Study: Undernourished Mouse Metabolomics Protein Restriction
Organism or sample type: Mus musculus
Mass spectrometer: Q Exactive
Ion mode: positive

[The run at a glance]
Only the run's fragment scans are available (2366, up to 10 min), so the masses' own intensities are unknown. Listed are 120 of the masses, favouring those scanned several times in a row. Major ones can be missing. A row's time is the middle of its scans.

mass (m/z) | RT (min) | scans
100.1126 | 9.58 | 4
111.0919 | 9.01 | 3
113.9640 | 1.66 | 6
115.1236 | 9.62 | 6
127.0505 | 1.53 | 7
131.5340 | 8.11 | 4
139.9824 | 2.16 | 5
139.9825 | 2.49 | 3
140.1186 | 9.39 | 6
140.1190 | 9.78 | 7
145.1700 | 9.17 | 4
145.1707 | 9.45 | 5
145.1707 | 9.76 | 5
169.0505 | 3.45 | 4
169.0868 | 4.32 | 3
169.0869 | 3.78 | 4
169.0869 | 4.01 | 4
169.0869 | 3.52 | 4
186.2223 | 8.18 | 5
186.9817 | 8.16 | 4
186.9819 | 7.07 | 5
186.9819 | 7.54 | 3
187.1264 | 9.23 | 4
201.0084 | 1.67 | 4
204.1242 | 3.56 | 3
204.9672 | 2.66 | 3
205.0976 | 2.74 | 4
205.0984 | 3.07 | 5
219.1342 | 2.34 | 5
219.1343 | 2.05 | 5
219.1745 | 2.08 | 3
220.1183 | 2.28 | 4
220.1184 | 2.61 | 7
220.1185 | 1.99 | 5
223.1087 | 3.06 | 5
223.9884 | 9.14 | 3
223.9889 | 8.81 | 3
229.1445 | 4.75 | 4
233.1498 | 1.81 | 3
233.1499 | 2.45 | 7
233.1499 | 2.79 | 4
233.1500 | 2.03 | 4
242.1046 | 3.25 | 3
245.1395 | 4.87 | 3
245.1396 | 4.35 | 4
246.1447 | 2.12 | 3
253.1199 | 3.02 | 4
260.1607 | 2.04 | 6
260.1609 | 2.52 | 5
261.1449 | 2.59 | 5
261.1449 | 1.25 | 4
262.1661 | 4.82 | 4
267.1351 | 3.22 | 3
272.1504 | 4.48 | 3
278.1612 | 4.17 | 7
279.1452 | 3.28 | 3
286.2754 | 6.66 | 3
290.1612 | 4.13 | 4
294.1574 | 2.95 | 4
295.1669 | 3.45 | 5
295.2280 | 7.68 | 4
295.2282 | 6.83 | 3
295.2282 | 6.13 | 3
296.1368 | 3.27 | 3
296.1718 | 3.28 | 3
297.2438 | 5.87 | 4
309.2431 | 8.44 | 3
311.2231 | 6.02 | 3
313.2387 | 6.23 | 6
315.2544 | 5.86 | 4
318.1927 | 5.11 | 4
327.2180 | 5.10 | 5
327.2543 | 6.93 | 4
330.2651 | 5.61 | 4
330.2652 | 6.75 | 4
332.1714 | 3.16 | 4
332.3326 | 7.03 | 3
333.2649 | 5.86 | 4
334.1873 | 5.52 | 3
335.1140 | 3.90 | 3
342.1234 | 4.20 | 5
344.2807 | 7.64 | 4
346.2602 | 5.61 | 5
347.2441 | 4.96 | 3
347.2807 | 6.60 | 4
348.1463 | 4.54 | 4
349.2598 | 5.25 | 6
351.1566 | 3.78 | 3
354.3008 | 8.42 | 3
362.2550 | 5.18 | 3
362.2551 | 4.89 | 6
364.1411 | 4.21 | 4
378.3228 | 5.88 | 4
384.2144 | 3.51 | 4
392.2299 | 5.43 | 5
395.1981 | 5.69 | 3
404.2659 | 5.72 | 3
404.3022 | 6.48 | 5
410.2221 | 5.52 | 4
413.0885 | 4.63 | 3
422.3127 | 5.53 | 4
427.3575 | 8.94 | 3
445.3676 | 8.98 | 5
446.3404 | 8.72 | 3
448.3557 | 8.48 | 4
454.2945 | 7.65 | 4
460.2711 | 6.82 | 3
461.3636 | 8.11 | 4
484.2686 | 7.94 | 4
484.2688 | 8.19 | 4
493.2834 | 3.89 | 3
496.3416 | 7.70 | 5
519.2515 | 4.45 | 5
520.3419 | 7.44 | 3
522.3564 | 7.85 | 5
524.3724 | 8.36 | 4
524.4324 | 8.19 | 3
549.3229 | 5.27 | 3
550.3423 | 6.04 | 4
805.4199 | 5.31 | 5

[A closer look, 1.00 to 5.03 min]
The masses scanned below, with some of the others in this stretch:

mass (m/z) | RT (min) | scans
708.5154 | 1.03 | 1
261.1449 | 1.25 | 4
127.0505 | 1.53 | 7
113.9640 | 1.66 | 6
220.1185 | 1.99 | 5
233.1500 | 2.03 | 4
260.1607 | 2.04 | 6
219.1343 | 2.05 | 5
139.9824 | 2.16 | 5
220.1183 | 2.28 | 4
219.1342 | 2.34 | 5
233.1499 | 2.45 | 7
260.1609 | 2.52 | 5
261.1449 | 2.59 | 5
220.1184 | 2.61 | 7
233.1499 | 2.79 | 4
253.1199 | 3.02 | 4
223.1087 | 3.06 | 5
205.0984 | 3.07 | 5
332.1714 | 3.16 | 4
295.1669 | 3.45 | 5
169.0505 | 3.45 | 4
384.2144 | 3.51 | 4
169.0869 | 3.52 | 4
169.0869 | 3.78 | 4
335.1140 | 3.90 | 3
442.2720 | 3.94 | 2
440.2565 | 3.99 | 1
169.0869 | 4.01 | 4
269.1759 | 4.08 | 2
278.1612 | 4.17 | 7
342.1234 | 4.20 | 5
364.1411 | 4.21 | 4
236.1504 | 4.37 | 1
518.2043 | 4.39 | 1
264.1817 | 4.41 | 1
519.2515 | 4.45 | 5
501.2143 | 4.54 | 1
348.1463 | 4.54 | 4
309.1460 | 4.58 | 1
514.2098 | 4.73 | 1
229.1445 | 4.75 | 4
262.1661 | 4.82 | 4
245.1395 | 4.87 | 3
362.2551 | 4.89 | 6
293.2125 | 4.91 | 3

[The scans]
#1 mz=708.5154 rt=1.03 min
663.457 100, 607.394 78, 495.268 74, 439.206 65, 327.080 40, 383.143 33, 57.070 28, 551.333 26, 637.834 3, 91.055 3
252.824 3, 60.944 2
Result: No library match. Formula: undetermined. Mass differences fit C2H7N to 663.457. Small ions: 57.070 C4H9+.

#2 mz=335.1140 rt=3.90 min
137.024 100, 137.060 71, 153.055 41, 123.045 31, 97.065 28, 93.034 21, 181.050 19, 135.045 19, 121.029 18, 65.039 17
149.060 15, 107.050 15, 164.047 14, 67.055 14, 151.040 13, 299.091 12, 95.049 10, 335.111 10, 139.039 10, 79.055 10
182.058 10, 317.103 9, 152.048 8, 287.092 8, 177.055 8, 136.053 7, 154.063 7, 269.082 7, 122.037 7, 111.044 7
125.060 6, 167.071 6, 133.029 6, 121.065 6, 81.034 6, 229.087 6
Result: Ion C17H19O7+, likely [M+H]+ of C17H18O7; structure open.
Possible structures for C17H18O7 [M+H]+ (probability): COc1cc(CO)ccc1OC(CO)C(=O)c1ccc(O)c(O)c1 (in silico): 0.19; not listed: 0.81
Peak assignments: m/z 65.039 C5H5+; m/z 67.055 C5H7+; m/z 79.055 C6H7+; m/z 81.034 C5H5O+; m/z 93.034 C6H5O+; m/z 95.049 C6H7O+; m/z 97.065 C6H9O+; m/z 107.050 C7H7O+; m/z 111.044 C6H7O2+; m/z 121.029 C7H5O2+; m/z 121.065 C8H9O+; m/z 123.045 C7H7O2+; m/z 125.060 C7H9O2+; m/z 133.029 C8H5O2+; m/z 135.045 C8H7O2+; m/z 137.024 C7H5O3+; m/z 137.060 C8H9O2+; m/z 139.039 C7H7O3+; m/z 149.060 C9H9O2+; m/z 151.040 C8H7O3+; m/z 153.055 C8H9O3+; m/z 164.047 C9H8O3+•; m/z 167.071 C9H11O3+; m/z 177.055 C10H9O3+; m/z 181.050 C9H9O4+; m/z 229.087 C14H13O3+; m/z 269.082 C16H13O4+; m/z 287.092 C16H15O5+ (CH4O2 lost); m/z 299.091 C17H15O5+ (2 H2O lost); m/z 317.103 C17H17O6+ (H2O lost); m/z 335.111 C17H19O7+ precursor

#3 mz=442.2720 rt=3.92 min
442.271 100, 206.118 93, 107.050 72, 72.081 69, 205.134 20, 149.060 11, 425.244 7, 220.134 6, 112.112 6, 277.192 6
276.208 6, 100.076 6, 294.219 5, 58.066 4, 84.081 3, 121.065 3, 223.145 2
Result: Ion C25H36N3O4+, likely [M+H]+ of C25H35N3O4; structure open. Class: Phenols.
Possible structures for C25H35N3O4 [M+H]+ (probability): NCCCCN(CCCNC(=O)CCc1ccc(O)cc1)C(=O)CCc1ccc(O)cc1 (in silico): 0.17; O=C(CCc1ccc(O)cc1)NCCCCNCCCNC(=O)CCc1ccc(O)cc1 (in silico): 0.03; not listed: 0.80
Peak assignments: m/z 72.081 C4H10N+; m/z 100.076 C5H10NO+; m/z 107.050 C7H7O+; m/z 112.112 C7H14N+; m/z 149.060 C9H9O2+; m/z 205.134 C12H17N2O+; m/z 206.118 C12H16NO2+; m/z 220.134 C13H18NO2+; m/z 276.208 C16H26N3O+; m/z 277.192 C16H25N2O2+; m/z 294.219 C16H28N3O2+; m/z 425.244 C25H33N2O4+ (NH3 lost); m/z 442.271 C25H36N3O4+ precursor

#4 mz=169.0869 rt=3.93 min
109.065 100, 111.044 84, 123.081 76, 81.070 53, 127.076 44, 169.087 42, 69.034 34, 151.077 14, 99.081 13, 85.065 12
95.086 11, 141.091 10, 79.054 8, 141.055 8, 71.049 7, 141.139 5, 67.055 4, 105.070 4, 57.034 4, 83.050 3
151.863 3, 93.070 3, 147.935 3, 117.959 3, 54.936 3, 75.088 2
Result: Ion formula C9H13O3+; adduct and structure open.
Peak assignments: m/z 67.055 C5H7+; m/z 69.034 C4H5O+; m/z 71.049 C4H7O+ (C5H6O2 lost); m/z 79.054 C6H7+ (C3H6O3 lost); m/z 81.070 C6H9+ (C3H4O3 lost); m/z 85.065 C5H9O+ (C4H4O2 lost); m/z 95.086 C7H11+ (C2H2O3 lost); m/z 99.081 C6H11O+ (C3H2O2 lost); m/z 109.065 C7H9O+ (C2H4O2 lost); m/z 111.044 C6H7O2+ (C3H6O lost); m/z 123.081 C8H11O+ (CH2O2 lost); m/z 127.076 C7H11O2+ (C2H2O lost); m/z 141.055 C7H9O3+ (C2H4 lost); m/z 141.091 C8H13O2+ (CO lost); m/z 151.077 C9H11O2+ (H2O lost); m/z 169.087 C9H13O3+ precursor

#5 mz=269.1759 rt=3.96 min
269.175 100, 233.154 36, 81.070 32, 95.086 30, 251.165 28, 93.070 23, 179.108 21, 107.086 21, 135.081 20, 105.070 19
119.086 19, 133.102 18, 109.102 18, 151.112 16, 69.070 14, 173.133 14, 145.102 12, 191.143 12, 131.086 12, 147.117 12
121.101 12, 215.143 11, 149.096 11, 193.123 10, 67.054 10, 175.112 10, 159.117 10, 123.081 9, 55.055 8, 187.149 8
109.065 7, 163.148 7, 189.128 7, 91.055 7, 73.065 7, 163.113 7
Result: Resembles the [M+H-H2O]+ spectrum of FA 18:2;O3 (m/z 311.2217); the precursor differs by -C3H6. Ion formula C15H25O4+. The scaffold is a hypothesis.
Peak assignments: m/z 55.055 C4H7+; m/z 67.054 C5H7+; m/z 69.070 C5H9+; m/z 81.070 C6H9+; m/z 91.055 C7H7+; m/z 93.070 C7H9+; m/z 95.086 C7H11+; m/z 105.070 C8H9+; m/z 107.086 C8H11+; m/z 109.065 C7H9O+; m/z 109.102 C8H13+; m/z 119.086 C9H11+; m/z 121.101 C9H13+; m/z 123.081 C8H11O+; m/z 131.086 C10H11+; m/z 133.102 C10H13+; m/z 135.081 C9H11O+; m/z 145.102 C11H13+; m/z 147.117 C11H15+; m/z 149.096 C10H13O+; m/z 151.112 C10H15O+; m/z 159.117 C12H15+; m/z 163.113 C11H15O+; m/z 173.133 C13H17+; m/z 187.149 C14H19+; m/z 193.123 C12H17O2+ (C3H8O2 lost); m/z 215.143 C15H19O+ (3 H2O lost); m/z 233.154 C15H21O2+ (2 H2O lost); m/z 251.165 C15H23O3+ (H2O lost); m/z 269.175 C15H25O4+ precursor

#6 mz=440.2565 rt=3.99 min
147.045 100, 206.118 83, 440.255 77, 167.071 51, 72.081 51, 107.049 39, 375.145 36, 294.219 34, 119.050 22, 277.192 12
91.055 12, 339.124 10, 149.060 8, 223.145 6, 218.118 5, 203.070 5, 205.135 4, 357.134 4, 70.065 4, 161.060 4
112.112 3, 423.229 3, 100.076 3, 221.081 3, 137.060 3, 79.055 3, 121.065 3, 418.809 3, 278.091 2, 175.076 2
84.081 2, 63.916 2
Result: Ion C25H34N3O4+, likely [M+H]+ of C25H33N3O4; structure open.
Possible structures for C25H33N3O4 [M+H]+ (probability): O=C(C=Cc1ccc(O)cc1)NCCCCNCCCNC(=O)CCc1ccc(O)cc1 (in silico): 0.11; NCCCCN(CCCNC(=O)CCc1ccc(O)cc1)C(=O)C=Cc1ccc(O)cc1 (in silico): 0.08; not listed: 0.81
Peak assignments: m/z 72.081 C4H10N+; m/z 91.055 C7H7+; m/z 107.049 C7H7O+; m/z 119.050 C8H7O+; m/z 147.045 C9H7O2+; m/z 149.060 C9H9O2+; m/z 167.071 C9H11O3+; m/z 203.070 C12H11O3+; m/z 205.135 C12H17N2O+; m/z 206.118 C12H16NO2+; m/z 218.118 C13H16NO2+; m/z 223.145 C12H19N2O2+; m/z 277.192 C16H25N2O2+; m/z 294.219 C16H28N3O2+; m/z 440.255 C25H34N3O4+ precursor

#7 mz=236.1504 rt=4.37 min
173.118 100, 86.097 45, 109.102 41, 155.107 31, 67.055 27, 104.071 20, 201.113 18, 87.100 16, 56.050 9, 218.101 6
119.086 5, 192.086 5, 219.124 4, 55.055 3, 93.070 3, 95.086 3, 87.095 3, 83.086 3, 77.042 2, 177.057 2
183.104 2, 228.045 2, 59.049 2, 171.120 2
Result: Ion formula C10H22NO5+; adduct and structure open.
Peak assignments: m/z 67.055 C5H7+; m/z 109.102 C8H13+; m/z 119.086 C9H11+; m/z 155.107 C9H15O2+; m/z 173.118 C9H17O3+ (CH5NO2 lost); m/z 201.113 C10H17O4+ (H2O + NH3 lost); m/z 219.124 C10H19O5+ (NH3 lost)

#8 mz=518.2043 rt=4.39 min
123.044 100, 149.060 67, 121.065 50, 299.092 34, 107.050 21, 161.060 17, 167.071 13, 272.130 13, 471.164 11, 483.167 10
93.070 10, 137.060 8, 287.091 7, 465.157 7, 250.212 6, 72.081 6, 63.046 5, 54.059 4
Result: Ion C26H32NO10+, likely [M+NH4]+ of C26H28O10; structure open.
Peak assignments: m/z 93.070 C7H9+; m/z 107.050 C7H7O+; m/z 121.065 C8H9O+; m/z 123.044 C7H7O2+; m/z 137.060 C8H9O2+; m/z 149.060 C9H9O2+; m/z 161.060 C10H9O2+; m/z 167.071 C9H11O3+; m/z 272.130 C16H18NO3+; m/z 287.091 C16H15O5+; m/z 299.092 C17H15O5+; m/z 465.157 C26H25O8+ (2 H2O + NH3 lost); m/z 471.164 C25H27O9+ (CH5NO lost); m/z 483.167 C26H27O9+ (H2O + NH3 lost)

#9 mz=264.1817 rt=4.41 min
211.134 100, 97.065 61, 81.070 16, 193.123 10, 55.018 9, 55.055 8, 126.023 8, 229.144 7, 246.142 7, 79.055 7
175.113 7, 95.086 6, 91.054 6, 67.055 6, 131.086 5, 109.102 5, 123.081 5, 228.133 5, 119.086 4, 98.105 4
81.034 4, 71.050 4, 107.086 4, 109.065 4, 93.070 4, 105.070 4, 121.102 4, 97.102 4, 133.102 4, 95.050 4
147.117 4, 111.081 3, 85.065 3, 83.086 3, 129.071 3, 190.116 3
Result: Ion formula C12H26NO5+; adduct and structure open.
Peak assignments: m/z 55.018 C3H3O+; m/z 55.055 C4H7+; m/z 67.055 C5H7+; m/z 71.050 C4H7O+; m/z 79.055 C6H7+; m/z 81.034 C5H5O+; m/z 81.070 C6H9+; m/z 91.054 C7H7+; m/z 95.086 C7H11+; m/z 97.065 C6H9O+; m/z 107.086 C8H11+; m/z 109.065 C7H9O+; m/z 109.102 C8H13+; m/z 119.086 C9H11+; m/z 123.081 C8H11O+; m/z 131.086 C10H11+; m/z 175.113 C12H15O+; m/z 193.123 C12H17O2+; m/z 211.134 C12H19O3+ (2 H2O + NH3 lost); m/z 229.144 C12H21O4+ (H2O + NH3 lost)

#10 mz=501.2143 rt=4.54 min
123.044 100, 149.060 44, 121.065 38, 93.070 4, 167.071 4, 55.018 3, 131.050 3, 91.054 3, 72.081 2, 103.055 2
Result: Tentative composition C27H33O9+.
Peak assignments: m/z 121.065 C8H9O+; m/z 123.044 C7H7O2+; m/z 149.060 C9H9O2+

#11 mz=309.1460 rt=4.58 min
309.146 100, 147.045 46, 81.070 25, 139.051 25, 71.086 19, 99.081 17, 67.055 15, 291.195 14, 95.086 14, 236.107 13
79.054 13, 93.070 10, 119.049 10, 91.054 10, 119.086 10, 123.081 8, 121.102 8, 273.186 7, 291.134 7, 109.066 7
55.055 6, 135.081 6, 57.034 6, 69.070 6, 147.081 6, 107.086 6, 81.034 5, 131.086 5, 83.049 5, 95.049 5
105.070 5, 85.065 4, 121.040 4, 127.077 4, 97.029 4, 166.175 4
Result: Ion C15H21N2O5+, likely [M+H]+ of C15H20N2O5; structure open.
Peak assignments: m/z 55.055 C4H7+; m/z 57.034 C3H5O+; m/z 67.055 C5H7+; m/z 69.070 C5H9+; m/z 71.086 C5H11+; m/z 79.054 C6H7+; m/z 81.034 C5H5O+; m/z 81.070 C6H9+; m/z 83.049 C5H7O+; m/z 85.065 C5H9O+; m/z 91.054 C7H7+; m/z 93.070 C7H9+; m/z 95.049 C6H7O+; m/z 95.086 C7H11+; m/z 97.029 C5H5O2+; m/z 99.081 C6H11O+; m/z 105.070 C8H9+; m/z 107.086 C8H11+; m/z 109.066 C7H9O+; m/z 119.049 C8H7O+; m/z 119.086 C9H11+; m/z 121.040 C6H5N2O+; m/z 121.102 C9H13+; m/z 123.081 C8H11O+; m/z 131.086 C10H11+; m/z 135.081 C9H11O+; m/z 139.051 C6H7N2O2+; m/z 147.045 C9H7O2+; m/z 147.081 C10H11O+; m/z 291.134 C15H19N2O4+ (H2O lost); m/z 309.146 C15H21N2O5+ precursor

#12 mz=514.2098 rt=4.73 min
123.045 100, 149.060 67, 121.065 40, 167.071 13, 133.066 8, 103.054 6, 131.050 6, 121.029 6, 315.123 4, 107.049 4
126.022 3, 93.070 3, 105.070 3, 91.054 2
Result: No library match. Formula candidates: C27H32NO9+, score 0.66. If C27H32NO9+: fragments: 315.123 C18H19O5+, 167.071 C9H11O3+, 149.060 C9H9O2+, 133.066 C9H9O+, 131.050 C9H7O+, 123.045 C7H7O2+, 121.065 C8H9O+, 121.029 C7H5O2+, 103.054 C8H7+.

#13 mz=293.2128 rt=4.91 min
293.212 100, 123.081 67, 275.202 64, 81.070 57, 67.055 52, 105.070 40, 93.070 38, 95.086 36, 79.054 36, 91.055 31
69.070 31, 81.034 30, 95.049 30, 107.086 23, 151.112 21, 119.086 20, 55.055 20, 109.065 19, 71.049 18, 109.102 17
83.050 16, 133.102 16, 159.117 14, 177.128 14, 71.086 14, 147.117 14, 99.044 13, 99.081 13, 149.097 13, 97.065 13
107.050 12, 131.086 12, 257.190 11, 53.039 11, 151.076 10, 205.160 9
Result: Ion formula C18H29O3+; adduct and structure open. Class: Fatty Acyls.
Peak assignments: m/z 53.039 C4H5+; m/z 55.055 C4H7+; m/z 67.055 C5H7+; m/z 69.070 C5H9+; m/z 71.049 C4H7O+; m/z 71.086 C5H11+; m/z 79.054 C6H7+; m/z 81.034 C5H5O+; m/z 81.070 C6H9+; m/z 83.050 C5H7O+; m/z 91.055 C7H7+; m/z 93.070 C7H9+; m/z 95.049 C6H7O+; m/z 95.086 C7H11+; m/z 97.065 C6H9O+; m/z 99.044 C5H7O2+; m/z 99.081 C6H11O+; m/z 105.070 C8H9+; m/z 107.050 C7H7O+; m/z 107.086 C8H11+; m/z 109.065 C7H9O+; m/z 109.102 C8H13+; m/z 119.086 C9H11+; m/z 123.081 C8H11O+; m/z 131.086 C10H11+; m/z 133.102 C10H13+; m/z 147.117 C11H15+; m/z 149.097 C10H13O+; m/z 151.076 C9H11O2+; m/z 151.112 C10H15O+; m/z 159.117 C12H15+; m/z 177.128 C12H17O+; m/z 205.160 C14H21O+ (C4H8O2 lost); m/z 257.190 C18H25O+ (2 H2O lost); m/z 275.202 C18H27O2+ (H2O lost); m/z 293.212 C18H29O3+ precursor

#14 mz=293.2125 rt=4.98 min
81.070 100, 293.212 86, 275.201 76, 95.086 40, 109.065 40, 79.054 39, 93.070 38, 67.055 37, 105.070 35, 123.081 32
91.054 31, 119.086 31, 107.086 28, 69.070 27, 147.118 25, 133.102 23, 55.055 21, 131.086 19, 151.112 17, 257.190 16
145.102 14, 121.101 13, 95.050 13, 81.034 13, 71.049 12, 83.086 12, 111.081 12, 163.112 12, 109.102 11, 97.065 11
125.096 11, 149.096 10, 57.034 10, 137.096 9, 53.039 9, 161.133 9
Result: Ion formula C18H29O3+; adduct and structure open. Class: Fatty Acyls.
Peak assignments: m/z 53.039 C4H5+; m/z 55.055 C4H7+; m/z 57.034 C3H5O+; m/z 67.055 C5H7+; m/z 69.070 C5H9+; m/z 71.049 C4H7O+; m/z 79.054 C6H7+; m/z 81.034 C5H5O+; m/z 81.070 C6H9+; m/z 83.086 C6H11+; m/z 91.054 C7H7+; m/z 93.070 C7H9+; m/z 95.050 C6H7O+; m/z 95.086 C7H11+; m/z 97.065 C6H9O+; m/z 105.070 C8H9+; m/z 107.086 C8H11+; m/z 109.065 C7H9O+; m/z 109.102 C8H13+; m/z 111.081 C7H11O+; m/z 119.086 C9H11+; m/z 121.101 C9H13+; m/z 123.081 C8H11O+; m/z 125.096 C8H13O+; m/z 131.086 C10H11+; m/z 133.102 C10H13+; m/z 137.096 C9H13O+; m/z 145.102 C11H13+; m/z 147.118 C11H15+; m/z 149.096 C10H13O+; m/z 151.112 C10H15O+; m/z 161.133 C12H17+; m/z 163.112 C11H15O+; m/z 257.190 C18H25O+ (2 H2O lost); m/z 275.201 C18H27O2+ (H2O lost); m/z 293.212 C18H29O3+ precursor

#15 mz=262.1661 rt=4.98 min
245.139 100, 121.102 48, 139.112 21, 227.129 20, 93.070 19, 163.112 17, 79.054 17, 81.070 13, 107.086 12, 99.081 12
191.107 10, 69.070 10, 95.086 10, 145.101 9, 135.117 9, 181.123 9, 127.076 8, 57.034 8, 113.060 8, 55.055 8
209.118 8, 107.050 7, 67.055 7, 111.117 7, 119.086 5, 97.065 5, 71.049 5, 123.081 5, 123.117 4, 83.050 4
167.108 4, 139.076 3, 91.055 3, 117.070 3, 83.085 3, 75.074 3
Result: Ion formula C12H24NO5+; adduct and structure open.
Peak assignments: m/z 55.055 C4H7+; m/z 57.034 C3H5O+; m/z 67.055 C5H7+; m/z 69.070 C5H9+; m/z 71.049 C4H7O+; m/z 79.054 C6H7+; m/z 81.070 C6H9+; m/z 83.050 C5H7O+; m/z 93.070 C7H9+; m/z 95.086 C7H11+; m/z 97.065 C6H9O+; m/z 99.081 C6H11O+; m/z 107.050 C7H7O+; m/z 107.086 C8H11+; m/z 111.117 C8H15+; m/z 113.060 C6H9O2+; m/z 119.086 C9H11+; m/z 121.102 C9H13+; m/z 123.081 C8H11O+; m/z 123.117 C9H15+; m/z 127.076 C7H11O2+; m/z 135.117 C10H15+; m/z 139.112 C9H15O+; m/z 145.101 C11H13+; m/z 163.112 C11H15O+; m/z 181.123 C11H17O2+; m/z 191.107 C12H15O2+; m/z 209.118 C12H17O3+ (2 H2O + NH3 lost); m/z 227.129 C12H19O4+ (H2O + NH3 lost); m/z 245.139 C12H21O5+ (NH3 lost)

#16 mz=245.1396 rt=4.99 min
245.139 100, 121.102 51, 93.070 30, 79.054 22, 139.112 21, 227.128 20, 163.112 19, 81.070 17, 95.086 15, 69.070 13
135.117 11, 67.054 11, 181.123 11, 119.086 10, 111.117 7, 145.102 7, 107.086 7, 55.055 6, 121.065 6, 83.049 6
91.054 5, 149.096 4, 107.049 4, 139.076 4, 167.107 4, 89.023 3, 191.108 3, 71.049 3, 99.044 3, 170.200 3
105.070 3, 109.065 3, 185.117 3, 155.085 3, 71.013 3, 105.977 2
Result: Ion formula C12H21O5+; adduct and structure open.
Peak assignments: m/z 55.055 C4H7+; m/z 67.054 C5H7+; m/z 69.070 C5H9+; m/z 71.013 C3H3O2+; m/z 71.049 C4H7O+; m/z 79.054 C6H7+; m/z 81.070 C6H9+; m/z 83.049 C5H7O+; m/z 89.023 C3H5O3+; m/z 91.054 C7H7+; m/z 93.070 C7H9+; m/z 95.086 C7H11+; m/z 99.044 C5H7O2+; m/z 105.070 C8H9+; m/z 107.049 C7H7O+; m/z 107.086 C8H11+; m/z 109.065 C7H9O+; m/z 111.117 C8H15+; m/z 119.086 C9H11+; m/z 121.065 C8H9O+; m/z 121.102 C9H13+; m/z 135.117 C10H15+; m/z 139.076 C8H11O2+; m/z 139.112 C9H15O+; m/z 145.102 C11H13+; m/z 149.096 C10H13O+; m/z 163.112 C11H15O+; m/z 167.107 C10H15O2+ (C2H6O3 lost); m/z 181.123 C11H17O2+ (CH2O2 + H2O lost); m/z 185.117 C10H17O3+ (C2H4O2 lost); m/z 191.108 C12H15O2+ (3 H2O lost); m/z 227.128 C12H19O4+ (H2O lost); m/z 245.139 C12H21O5+ precursor

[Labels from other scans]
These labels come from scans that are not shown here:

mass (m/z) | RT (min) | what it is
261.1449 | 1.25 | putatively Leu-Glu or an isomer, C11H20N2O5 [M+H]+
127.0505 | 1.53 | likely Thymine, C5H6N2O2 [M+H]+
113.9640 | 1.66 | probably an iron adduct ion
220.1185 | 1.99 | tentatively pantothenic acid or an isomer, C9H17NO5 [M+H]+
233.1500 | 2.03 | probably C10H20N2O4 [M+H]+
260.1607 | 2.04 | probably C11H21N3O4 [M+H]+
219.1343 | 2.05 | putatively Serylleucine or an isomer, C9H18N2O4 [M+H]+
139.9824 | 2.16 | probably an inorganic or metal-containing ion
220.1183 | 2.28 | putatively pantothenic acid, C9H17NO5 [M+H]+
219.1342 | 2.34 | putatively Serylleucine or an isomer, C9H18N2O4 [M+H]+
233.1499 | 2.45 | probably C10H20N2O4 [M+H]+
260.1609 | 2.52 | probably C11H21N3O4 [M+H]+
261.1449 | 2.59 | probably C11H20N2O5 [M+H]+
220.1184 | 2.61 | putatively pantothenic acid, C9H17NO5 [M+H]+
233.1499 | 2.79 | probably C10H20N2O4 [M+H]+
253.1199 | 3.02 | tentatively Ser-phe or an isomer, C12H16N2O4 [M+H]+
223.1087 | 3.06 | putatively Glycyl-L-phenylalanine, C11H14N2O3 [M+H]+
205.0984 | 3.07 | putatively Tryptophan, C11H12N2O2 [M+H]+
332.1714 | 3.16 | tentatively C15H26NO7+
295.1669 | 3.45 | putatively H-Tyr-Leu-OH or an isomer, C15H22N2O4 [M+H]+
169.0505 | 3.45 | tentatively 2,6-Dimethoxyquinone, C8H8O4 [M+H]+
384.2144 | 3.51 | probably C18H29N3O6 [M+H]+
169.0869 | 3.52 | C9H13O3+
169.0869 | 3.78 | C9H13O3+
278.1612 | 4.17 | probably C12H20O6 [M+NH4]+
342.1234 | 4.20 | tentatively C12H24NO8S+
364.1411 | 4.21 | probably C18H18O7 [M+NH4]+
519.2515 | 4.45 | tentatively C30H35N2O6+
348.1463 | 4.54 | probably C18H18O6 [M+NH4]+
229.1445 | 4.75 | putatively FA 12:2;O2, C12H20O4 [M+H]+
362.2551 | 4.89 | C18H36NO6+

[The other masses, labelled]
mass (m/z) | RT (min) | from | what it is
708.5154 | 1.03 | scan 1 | unassigned
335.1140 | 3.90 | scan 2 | probably C17H18O7 [M+H]+
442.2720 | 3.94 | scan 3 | probably C25H35N3O4 [M+H]+
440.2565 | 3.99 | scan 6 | probably C25H33N3O4 [M+H]+
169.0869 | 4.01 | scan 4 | C9H13O3+
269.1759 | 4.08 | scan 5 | C15H25O4+
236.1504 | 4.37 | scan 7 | C10H22NO5+
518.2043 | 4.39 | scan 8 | probably C26H28O10 [M+NH4]+
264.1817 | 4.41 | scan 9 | C12H26NO5+
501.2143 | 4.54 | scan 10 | tentatively C27H33O9+
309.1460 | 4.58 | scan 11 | probably C15H20N2O5 [M+H]+
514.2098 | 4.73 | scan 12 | unassigned
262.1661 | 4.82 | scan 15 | C12H24NO5+
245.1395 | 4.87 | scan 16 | C12H21O5+
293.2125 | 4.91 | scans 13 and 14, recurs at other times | C18H29O3+ (perhaps background, or a peak's tail)